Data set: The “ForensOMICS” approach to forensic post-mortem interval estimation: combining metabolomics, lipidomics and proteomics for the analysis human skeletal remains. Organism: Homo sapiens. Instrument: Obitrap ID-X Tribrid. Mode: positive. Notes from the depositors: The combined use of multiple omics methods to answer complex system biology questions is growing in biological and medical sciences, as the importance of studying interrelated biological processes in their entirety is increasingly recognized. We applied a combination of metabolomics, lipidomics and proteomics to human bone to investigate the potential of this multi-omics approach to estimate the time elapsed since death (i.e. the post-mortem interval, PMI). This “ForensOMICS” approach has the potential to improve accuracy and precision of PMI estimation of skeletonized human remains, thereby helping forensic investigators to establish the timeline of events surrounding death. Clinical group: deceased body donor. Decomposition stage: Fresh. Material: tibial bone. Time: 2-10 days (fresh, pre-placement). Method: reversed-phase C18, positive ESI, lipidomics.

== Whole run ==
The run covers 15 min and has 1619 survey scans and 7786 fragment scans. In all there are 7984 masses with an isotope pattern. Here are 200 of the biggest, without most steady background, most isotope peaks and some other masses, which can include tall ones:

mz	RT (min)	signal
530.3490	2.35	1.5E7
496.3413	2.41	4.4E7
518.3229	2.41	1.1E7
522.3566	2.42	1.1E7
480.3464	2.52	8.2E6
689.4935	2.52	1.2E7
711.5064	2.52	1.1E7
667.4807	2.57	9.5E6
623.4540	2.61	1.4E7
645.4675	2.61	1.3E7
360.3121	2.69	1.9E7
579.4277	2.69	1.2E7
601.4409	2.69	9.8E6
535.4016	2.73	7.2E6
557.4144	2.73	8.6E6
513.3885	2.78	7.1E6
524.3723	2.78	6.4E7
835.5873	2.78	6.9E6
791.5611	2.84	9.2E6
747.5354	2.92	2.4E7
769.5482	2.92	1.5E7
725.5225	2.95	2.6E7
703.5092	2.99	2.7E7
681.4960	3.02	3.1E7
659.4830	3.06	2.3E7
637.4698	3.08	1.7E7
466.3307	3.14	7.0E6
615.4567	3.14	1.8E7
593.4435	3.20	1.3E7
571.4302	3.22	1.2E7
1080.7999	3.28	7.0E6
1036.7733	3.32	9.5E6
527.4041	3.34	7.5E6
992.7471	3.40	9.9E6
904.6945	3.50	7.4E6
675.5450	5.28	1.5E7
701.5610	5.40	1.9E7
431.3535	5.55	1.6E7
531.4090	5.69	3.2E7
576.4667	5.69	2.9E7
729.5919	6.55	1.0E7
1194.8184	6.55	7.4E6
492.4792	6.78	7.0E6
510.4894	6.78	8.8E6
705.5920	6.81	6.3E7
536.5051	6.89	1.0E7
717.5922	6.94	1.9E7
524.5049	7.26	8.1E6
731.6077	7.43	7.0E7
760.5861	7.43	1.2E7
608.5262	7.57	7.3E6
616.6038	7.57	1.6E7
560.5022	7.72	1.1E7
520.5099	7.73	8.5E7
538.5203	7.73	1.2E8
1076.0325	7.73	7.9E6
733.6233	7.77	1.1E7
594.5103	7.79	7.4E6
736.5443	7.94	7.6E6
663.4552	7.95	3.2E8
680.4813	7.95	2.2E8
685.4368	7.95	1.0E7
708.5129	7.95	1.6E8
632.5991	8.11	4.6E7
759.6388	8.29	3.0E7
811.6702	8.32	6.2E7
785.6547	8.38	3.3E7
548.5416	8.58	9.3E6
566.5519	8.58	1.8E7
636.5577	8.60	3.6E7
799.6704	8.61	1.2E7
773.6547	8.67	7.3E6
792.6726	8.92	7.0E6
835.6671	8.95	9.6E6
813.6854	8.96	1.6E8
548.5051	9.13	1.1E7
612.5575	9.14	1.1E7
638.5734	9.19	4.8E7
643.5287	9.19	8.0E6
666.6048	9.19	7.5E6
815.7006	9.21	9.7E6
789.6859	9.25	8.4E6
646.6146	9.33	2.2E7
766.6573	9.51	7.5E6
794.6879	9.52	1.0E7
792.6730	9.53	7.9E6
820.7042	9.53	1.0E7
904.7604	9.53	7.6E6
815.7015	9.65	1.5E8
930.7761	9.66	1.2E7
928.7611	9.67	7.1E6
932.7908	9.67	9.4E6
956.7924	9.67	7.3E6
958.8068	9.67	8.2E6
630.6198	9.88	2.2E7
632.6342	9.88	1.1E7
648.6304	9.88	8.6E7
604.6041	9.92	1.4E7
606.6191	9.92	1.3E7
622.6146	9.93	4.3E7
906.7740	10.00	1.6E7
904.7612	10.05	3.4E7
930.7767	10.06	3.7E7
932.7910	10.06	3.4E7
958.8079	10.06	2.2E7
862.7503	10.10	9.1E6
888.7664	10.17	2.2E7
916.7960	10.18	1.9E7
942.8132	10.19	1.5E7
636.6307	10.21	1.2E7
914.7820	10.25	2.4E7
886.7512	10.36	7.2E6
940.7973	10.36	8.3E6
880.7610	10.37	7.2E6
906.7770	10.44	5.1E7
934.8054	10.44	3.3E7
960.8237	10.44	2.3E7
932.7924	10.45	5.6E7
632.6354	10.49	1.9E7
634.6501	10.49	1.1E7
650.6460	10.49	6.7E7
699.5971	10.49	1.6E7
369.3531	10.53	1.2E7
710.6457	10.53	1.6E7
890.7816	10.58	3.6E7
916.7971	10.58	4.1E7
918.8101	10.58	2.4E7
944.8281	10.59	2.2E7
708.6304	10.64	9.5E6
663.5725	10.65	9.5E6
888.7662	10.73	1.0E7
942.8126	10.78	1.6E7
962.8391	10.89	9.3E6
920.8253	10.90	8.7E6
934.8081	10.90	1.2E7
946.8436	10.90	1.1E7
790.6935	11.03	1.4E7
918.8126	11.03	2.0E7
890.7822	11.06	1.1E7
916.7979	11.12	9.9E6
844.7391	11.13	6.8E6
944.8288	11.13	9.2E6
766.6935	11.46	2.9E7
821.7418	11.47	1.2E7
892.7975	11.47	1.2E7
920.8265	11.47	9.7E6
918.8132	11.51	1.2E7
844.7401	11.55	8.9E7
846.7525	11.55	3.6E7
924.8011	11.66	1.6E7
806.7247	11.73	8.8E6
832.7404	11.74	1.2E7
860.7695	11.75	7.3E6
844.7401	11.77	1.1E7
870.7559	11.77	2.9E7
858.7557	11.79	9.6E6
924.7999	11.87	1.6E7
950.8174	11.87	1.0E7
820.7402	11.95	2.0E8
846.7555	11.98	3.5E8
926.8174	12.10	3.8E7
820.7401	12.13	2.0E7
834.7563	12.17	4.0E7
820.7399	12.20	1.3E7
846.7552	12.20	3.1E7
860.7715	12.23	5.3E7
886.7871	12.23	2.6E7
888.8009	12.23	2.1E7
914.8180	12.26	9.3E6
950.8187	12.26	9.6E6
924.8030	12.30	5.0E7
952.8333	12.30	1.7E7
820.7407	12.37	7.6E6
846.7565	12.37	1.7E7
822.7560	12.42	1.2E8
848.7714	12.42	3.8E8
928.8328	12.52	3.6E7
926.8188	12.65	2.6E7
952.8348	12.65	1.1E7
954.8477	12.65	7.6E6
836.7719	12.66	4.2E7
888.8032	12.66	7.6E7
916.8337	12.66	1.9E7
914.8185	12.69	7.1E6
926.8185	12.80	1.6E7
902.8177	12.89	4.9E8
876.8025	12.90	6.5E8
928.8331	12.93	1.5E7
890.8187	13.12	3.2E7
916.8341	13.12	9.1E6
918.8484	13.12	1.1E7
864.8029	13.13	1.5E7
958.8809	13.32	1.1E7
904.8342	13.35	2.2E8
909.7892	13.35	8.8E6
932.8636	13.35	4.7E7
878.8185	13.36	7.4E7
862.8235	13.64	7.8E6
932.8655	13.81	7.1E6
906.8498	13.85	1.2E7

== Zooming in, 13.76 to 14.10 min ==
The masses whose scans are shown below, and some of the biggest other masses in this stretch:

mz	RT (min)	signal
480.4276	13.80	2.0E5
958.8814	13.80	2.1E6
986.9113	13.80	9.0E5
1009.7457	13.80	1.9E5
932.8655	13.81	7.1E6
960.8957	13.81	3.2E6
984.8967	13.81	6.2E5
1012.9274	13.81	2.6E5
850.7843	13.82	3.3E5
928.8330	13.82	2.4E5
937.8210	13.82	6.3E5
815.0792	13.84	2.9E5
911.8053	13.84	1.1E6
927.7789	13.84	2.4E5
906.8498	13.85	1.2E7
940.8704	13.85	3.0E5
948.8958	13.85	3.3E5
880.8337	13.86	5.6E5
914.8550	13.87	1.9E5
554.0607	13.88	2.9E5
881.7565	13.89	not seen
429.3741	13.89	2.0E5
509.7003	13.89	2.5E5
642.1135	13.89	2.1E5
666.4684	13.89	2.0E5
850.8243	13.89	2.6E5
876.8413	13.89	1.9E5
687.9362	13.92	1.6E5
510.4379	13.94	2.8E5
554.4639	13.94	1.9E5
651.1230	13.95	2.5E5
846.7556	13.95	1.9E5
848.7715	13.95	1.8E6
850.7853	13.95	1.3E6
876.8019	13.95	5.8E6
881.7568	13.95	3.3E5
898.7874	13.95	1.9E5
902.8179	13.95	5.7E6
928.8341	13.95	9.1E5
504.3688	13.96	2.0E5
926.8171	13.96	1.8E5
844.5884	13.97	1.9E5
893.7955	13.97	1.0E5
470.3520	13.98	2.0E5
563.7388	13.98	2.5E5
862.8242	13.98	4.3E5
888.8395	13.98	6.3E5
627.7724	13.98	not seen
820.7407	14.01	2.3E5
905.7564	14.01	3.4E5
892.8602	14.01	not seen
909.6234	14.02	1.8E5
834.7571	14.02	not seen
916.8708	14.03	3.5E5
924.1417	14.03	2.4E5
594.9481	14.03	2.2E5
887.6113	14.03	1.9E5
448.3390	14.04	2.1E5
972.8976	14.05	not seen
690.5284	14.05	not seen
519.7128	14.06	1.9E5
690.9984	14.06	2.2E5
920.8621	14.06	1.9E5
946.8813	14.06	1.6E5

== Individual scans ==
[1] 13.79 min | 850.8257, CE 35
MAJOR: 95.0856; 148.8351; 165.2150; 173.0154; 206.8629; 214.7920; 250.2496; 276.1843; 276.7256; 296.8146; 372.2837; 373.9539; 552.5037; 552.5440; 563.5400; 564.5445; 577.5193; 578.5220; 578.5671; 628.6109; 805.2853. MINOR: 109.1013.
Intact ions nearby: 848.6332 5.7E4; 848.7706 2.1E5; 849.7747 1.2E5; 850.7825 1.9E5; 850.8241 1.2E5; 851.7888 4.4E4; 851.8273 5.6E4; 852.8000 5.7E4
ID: The ion is C54H108NO5+. This scan alone may not settle the call. The spectrum may be mixed.

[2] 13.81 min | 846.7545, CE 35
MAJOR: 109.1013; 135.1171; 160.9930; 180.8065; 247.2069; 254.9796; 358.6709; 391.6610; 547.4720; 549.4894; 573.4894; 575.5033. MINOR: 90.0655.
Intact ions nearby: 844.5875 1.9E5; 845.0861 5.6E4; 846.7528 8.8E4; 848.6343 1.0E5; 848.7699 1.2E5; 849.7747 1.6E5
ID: triacylglycerol; TG 50:3; C53H96O6; [M+NH4]+.
Peak formulas, by exact mass: 109.1013: C8H13+; 135.1171: C10H15+; 547.4720: C35H63O4+; 549.4894: C35H65O4+; 573.4894: C37H65O4+; 575.5033: C37H67O4+

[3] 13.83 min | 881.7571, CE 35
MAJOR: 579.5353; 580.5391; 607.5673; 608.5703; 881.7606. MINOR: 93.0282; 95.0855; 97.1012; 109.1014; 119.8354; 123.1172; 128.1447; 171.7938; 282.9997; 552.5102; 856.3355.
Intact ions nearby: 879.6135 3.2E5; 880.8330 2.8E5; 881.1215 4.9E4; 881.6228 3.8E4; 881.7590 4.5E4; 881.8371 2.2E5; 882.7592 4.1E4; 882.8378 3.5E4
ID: The ion is C55H102NaO6+. This scan alone may not settle the call. The spectrum may be mixed.

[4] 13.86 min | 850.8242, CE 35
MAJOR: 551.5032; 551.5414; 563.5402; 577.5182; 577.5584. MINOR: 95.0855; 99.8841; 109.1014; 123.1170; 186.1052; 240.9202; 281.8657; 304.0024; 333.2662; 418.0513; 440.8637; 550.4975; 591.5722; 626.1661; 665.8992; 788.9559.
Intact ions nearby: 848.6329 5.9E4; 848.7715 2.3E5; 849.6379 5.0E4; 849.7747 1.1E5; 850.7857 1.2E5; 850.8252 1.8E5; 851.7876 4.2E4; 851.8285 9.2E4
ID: Tentative composition C54H108NO5+.

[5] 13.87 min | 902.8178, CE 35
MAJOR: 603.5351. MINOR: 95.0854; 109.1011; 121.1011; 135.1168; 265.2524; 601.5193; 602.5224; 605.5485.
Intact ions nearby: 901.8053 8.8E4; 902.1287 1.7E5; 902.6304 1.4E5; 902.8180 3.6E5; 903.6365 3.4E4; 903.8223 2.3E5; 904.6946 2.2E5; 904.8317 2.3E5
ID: Tentative composition C57H108NO6+.
Peak formulas, by exact mass: 601.5193: C39H69O4+; 603.5351: C39H71O4+; 605.5485: C39H73O4+

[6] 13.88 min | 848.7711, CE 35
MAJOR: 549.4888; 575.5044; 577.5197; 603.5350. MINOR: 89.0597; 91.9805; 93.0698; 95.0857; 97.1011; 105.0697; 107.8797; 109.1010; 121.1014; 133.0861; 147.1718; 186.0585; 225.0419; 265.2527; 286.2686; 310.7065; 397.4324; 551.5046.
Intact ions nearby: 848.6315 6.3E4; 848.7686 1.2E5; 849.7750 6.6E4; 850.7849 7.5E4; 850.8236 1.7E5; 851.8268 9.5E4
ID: Lipid: TG 50:2 (C53H98O6, [M+NH4]+).
Peak formulas, by exact mass: 95.0857: C7H11+; 97.1011: C7H13+; 105.0697: C8H9+; 109.1010: C8H13+; 121.1014: C9H13+; 265.2527: C18H33O+; 549.4888: C35H65O4+; 551.5046: C35H67O4+; 575.5044: C37H67O4+; 577.5197: C37H69O4+; 603.5350: C39H71O4+

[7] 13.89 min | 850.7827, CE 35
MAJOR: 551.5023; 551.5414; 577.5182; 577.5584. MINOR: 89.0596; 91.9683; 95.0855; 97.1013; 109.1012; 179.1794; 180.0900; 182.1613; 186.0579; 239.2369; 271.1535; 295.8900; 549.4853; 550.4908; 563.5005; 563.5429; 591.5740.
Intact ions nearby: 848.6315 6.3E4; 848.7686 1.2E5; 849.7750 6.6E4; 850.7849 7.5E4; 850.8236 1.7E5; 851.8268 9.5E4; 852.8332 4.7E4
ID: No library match. No formula scored well. Fragments with one fitting formula: 109.1012 C8H13+, 97.1013 C7H13+, 95.0855 C7H11+. The spectrum may be mixed.

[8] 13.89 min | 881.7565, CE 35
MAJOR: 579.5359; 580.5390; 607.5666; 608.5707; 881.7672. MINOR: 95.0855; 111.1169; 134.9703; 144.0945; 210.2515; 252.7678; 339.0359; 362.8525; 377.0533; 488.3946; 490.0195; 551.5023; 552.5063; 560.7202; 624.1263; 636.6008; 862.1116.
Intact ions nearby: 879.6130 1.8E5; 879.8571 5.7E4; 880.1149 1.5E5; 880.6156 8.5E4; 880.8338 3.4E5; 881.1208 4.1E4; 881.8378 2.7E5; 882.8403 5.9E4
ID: The ion is C55H102NaO6+. This scan alone may not settle the call.

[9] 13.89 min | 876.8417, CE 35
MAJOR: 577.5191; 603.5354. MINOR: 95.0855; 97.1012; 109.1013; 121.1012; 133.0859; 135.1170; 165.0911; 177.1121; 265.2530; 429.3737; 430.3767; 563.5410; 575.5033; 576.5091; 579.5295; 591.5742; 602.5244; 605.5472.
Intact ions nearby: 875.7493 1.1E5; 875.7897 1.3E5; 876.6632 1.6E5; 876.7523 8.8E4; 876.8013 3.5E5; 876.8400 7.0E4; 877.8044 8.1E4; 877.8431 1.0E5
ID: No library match. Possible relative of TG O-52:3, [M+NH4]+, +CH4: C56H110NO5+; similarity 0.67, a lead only. No formula scored well. Fragments with one fitting formula: 95.0855 C7H11+. The spectrum may be mixed.

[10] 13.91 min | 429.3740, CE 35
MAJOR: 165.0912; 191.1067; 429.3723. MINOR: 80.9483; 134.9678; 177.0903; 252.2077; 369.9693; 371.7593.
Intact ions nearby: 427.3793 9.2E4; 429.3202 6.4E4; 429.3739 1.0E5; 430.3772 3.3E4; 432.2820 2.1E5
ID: Tentative composition C29H49O2+. This scan alone may not settle the call. Estimated probability 0.70.
Peak formulas, by exact mass: 165.0912: C10H13O2+; 177.0903: C11H13O2+; 191.1067: C12H15O2+; 429.3723: C29H49O2+ (precursor)

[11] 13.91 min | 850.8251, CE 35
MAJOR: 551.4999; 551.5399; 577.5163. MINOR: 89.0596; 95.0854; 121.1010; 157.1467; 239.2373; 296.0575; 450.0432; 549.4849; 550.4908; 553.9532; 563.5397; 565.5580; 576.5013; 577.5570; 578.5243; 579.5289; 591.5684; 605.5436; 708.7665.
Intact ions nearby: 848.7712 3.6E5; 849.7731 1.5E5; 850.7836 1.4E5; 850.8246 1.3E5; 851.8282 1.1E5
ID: Tentative composition C54H108NO5+. Much of the strong signal is not assigned to this ion. The spectrum may be mixed.

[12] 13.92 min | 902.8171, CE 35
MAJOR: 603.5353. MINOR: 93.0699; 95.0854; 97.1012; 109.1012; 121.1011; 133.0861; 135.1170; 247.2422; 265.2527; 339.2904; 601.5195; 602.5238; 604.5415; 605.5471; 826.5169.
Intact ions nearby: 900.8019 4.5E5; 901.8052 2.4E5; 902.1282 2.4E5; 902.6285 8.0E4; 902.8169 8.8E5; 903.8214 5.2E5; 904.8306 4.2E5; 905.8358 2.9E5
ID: Level 3: TG 54:3 | C57H104O6 | [M+NH4]+.
Peak formulas, by exact mass: 95.0854: C7H11+; 121.1011: C9H13+; 265.2527: C18H33O+; 601.5195: C39H69O4+; 603.5353: C39H71O4+

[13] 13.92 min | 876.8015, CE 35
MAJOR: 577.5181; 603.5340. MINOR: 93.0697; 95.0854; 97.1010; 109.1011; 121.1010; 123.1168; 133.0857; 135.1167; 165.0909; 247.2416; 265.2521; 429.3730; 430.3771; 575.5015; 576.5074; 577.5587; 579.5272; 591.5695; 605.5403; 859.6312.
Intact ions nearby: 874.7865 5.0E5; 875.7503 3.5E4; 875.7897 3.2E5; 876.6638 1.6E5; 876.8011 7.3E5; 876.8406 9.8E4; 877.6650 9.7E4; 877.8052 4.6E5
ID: [M+NH4]+ of TG 52:2, C55H102O6 (rule-based lipid annotation). Sum composition; the individual chains are not resolved.
Peak formulas, by exact mass: 95.0854: C7H11+; 97.1010: C7H13+; 109.1011: C8H13+; 121.1010: C9H13+; 135.1167: C10H15+; 165.0909: C10H13O2+; 575.5015: C37H67O4+; 577.5181: C37H69O4+; 591.5695: C39H75O3+; 603.5340: C39H71O4+

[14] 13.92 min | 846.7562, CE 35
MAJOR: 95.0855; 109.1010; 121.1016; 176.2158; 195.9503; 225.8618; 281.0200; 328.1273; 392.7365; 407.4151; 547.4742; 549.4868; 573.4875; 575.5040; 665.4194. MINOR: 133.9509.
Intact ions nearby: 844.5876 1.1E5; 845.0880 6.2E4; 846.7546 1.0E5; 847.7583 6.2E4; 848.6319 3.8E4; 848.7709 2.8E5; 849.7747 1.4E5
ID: triacylglycerol; TG 50:3; C53H96O6; [M+NH4]+.
Peak formulas, by exact mass: 95.0855: C7H11+; 109.1010: C8H13+; 121.1016: C9H13+; 547.4742: C35H63O4+; 549.4868: C35H65O4+; 573.4875: C37H65O4+; 575.5040: C37H67O4+

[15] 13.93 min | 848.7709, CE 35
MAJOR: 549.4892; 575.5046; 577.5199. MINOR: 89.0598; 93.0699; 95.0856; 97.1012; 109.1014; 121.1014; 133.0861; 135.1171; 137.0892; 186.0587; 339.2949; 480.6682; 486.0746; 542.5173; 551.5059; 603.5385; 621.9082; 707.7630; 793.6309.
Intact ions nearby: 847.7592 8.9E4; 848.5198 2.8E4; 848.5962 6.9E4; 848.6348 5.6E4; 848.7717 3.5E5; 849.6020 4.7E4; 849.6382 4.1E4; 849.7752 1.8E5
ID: Lipid: TG 50:2 (C53H98O6, [M+NH4]+).
Peak formulas, by exact mass: 93.0699: C7H9+; 95.0856: C7H11+; 97.1012: C7H13+; 109.1014: C8H13+; 121.1014: C9H13+; 135.1171: C10H15+; 549.4892: C35H65O4+; 575.5046: C37H67O4+; 577.5199: C37H69O4+; 707.7630: C48H99O2+

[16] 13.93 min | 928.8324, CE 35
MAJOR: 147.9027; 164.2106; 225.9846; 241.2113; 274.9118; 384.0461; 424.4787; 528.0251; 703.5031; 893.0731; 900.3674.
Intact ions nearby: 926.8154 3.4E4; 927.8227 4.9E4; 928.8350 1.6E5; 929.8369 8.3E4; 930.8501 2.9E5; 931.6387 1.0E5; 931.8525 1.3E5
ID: Tentative composition C59H110NO6+. This scan alone may not settle the call. Much of the strong signal is not assigned to this ion.

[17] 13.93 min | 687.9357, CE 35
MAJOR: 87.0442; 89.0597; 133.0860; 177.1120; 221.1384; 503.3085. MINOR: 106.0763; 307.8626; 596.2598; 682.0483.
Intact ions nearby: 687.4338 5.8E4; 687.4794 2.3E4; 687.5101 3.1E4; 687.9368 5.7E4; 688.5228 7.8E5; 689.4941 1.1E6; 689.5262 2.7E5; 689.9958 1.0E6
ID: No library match. No formula scored well. Fragments with one fitting formula: 89.0597 C4H9O2+, 87.0442 C4H7O2+. The spectrum may be mixed.

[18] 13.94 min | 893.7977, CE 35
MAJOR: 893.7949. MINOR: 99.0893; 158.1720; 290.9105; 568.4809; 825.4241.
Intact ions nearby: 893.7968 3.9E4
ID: The ion is C57H106NaO5+. This ion alone may not settle the call.

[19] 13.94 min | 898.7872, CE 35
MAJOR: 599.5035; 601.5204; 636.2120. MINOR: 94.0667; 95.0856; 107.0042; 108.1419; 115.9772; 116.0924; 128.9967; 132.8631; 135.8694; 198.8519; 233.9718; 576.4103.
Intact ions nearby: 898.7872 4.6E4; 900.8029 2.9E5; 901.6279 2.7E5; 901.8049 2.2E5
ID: C57H104NO6+; most likely C57H100O6 as [M+NH4]+. No structure assigned. Estimated probability 0.99. Likely class: Glycerolipids.
Peak formulas, by exact mass: 95.0856: C7H11+; 599.5035: C39H67O4+; 601.5204: C39H69O4+

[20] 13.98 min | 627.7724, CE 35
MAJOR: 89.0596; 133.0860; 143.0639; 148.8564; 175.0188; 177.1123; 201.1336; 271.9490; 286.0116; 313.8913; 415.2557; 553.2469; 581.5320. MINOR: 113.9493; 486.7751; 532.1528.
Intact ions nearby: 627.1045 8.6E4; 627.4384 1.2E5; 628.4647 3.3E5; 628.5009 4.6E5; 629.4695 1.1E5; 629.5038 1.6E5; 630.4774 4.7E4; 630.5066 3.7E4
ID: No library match. No formula scored well. Fragments with one fitting formula: 89.0596 C4H9O2+.

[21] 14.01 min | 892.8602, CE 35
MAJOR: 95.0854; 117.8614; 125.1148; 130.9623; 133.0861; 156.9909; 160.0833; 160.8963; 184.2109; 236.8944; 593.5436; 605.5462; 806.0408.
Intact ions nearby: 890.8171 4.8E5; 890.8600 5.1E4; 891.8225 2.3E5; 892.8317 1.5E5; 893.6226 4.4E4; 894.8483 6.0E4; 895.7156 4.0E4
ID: Tentative composition C57H112NO5+. What was isolated is the M+2 isotope of that ion.

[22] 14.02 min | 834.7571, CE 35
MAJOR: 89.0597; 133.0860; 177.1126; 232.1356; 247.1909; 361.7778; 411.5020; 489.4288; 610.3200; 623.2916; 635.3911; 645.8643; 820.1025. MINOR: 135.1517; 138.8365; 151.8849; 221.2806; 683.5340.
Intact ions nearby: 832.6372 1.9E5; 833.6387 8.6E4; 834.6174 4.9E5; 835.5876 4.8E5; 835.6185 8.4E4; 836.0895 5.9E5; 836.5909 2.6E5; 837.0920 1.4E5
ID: Tentative composition C52H100NO6+. Estimated probability 0.66.
Peak formulas, by exact mass: 247.1909: C13H27O4+; 489.4288: C32H57O3+

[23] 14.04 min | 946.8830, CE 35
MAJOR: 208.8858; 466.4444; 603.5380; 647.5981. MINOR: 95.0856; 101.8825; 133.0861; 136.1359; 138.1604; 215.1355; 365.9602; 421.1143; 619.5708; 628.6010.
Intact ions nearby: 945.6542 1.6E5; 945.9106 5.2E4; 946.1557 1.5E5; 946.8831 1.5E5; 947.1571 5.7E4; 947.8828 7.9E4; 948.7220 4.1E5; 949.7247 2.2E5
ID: triacylglycerol; TG 57:2; C60H112O6; [M+NH4]+.
Peak formulas, by exact mass: 95.0856: C7H11+; 647.5981: C42H79O4+

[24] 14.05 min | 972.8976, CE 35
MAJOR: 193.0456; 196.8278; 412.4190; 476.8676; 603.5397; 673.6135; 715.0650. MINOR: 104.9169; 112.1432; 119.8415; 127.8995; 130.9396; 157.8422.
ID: Tentative composition C62H118NO6+.

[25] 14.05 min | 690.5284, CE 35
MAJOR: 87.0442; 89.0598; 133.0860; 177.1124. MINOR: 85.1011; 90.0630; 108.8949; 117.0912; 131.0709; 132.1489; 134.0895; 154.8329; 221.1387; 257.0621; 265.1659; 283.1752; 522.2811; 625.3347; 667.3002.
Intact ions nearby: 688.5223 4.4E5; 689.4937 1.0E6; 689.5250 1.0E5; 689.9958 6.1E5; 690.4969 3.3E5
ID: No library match. No formula scored well. Fragments with one fitting formula: 132.1489 C6H18N3+, 131.0709 C6H11O3+, 117.0912 C6H13O2+, 89.0598 C4H9O2+, 87.0442 C4H7O2+, 85.1011 C6H13+.

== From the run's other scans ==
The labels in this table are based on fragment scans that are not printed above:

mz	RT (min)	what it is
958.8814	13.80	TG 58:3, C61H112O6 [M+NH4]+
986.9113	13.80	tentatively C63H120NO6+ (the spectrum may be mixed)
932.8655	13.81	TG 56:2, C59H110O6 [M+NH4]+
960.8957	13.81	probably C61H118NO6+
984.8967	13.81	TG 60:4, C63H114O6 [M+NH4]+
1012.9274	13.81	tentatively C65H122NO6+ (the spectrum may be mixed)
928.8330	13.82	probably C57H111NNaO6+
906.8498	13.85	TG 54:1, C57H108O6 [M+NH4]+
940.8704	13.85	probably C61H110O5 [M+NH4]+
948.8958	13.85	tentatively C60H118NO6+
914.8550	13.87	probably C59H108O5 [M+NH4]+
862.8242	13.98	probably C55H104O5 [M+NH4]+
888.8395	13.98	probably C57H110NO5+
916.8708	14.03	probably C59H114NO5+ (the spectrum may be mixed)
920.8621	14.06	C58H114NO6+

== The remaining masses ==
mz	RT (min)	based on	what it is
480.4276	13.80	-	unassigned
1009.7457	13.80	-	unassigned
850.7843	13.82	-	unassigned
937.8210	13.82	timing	probably [M+Na]+ of the molecule that gives 932.8655 (TG 56:2)
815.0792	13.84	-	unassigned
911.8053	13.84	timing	probably [M+Na]+ of the molecule that gives 906.8498 (TG 54:1)
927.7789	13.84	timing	probably [M+K]+ of the molecule that gives 906.8498 (TG 54:1)
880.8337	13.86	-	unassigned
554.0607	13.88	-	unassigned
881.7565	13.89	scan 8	probably C55H102NaO6+ (not in the survey scan, so doubtful)
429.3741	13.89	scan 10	tentatively C29H49O2+
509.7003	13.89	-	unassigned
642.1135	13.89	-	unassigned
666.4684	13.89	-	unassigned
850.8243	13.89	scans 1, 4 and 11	probably C54H108NO5+ (the spectrum may be mixed)
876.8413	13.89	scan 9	unassigned
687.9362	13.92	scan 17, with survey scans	probably an isotope peak of 687.4343
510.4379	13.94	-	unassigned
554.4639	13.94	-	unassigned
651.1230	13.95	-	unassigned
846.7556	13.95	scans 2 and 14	TG 50:3, C53H96O6 [M+NH4]+
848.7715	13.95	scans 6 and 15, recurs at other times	TG 50:2, C53H98O6 [M+NH4]+ (perhaps background, or a peak's tail)
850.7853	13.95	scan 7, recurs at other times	unassigned (perhaps background, or a peak's tail)
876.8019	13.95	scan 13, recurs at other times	TG 52:2, C55H102O6 [M+NH4]+ (perhaps background, or a peak's tail)
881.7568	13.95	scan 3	probably C55H102NaO6+ (the spectrum may be mixed)
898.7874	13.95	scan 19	probably C57H100O6 [M+NH4]+
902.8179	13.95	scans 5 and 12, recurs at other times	TG 54:3, C57H104O6 [M+NH4]+ (perhaps background, or a peak's tail)
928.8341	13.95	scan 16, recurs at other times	tentatively C59H110NO6+ (the spectrum may be mixed) (perhaps background, or a peak's tail)
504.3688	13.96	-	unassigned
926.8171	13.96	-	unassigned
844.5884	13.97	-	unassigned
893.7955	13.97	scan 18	probably C57H106NaO5+
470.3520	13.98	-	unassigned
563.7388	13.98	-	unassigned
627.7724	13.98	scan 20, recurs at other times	unassigned (perhaps background, or a peak's tail)
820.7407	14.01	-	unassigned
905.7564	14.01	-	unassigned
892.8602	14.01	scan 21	perhaps an isotope peak of C57H112NO5+ (not in the survey scan, so doubtful)
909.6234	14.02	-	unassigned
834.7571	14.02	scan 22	tentatively C52H100NO6+ (not in the survey scan, so doubtful)
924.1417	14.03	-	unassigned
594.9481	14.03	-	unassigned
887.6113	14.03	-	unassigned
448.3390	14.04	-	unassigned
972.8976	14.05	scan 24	tentatively C62H118NO6+ (not in the survey scan, so doubtful)
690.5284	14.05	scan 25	unassigned
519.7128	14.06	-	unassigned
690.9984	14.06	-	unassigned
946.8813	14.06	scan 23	TG 57:2, C60H112O6 [M+NH4]+

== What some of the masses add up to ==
- At 13.81 min, 2 masses probably come from one molecule, TG 56:2 (C59H110O6): 932.8655 [M+NH4]+ and 937.8210 [M+Na]+.
- At 13.85 min, 3 masses probably come from one molecule, TG 54:1 (C57H108O6): 906.8498 [M+NH4]+, 911.8053 [M+Na]+ and 927.7789 [M+K]+.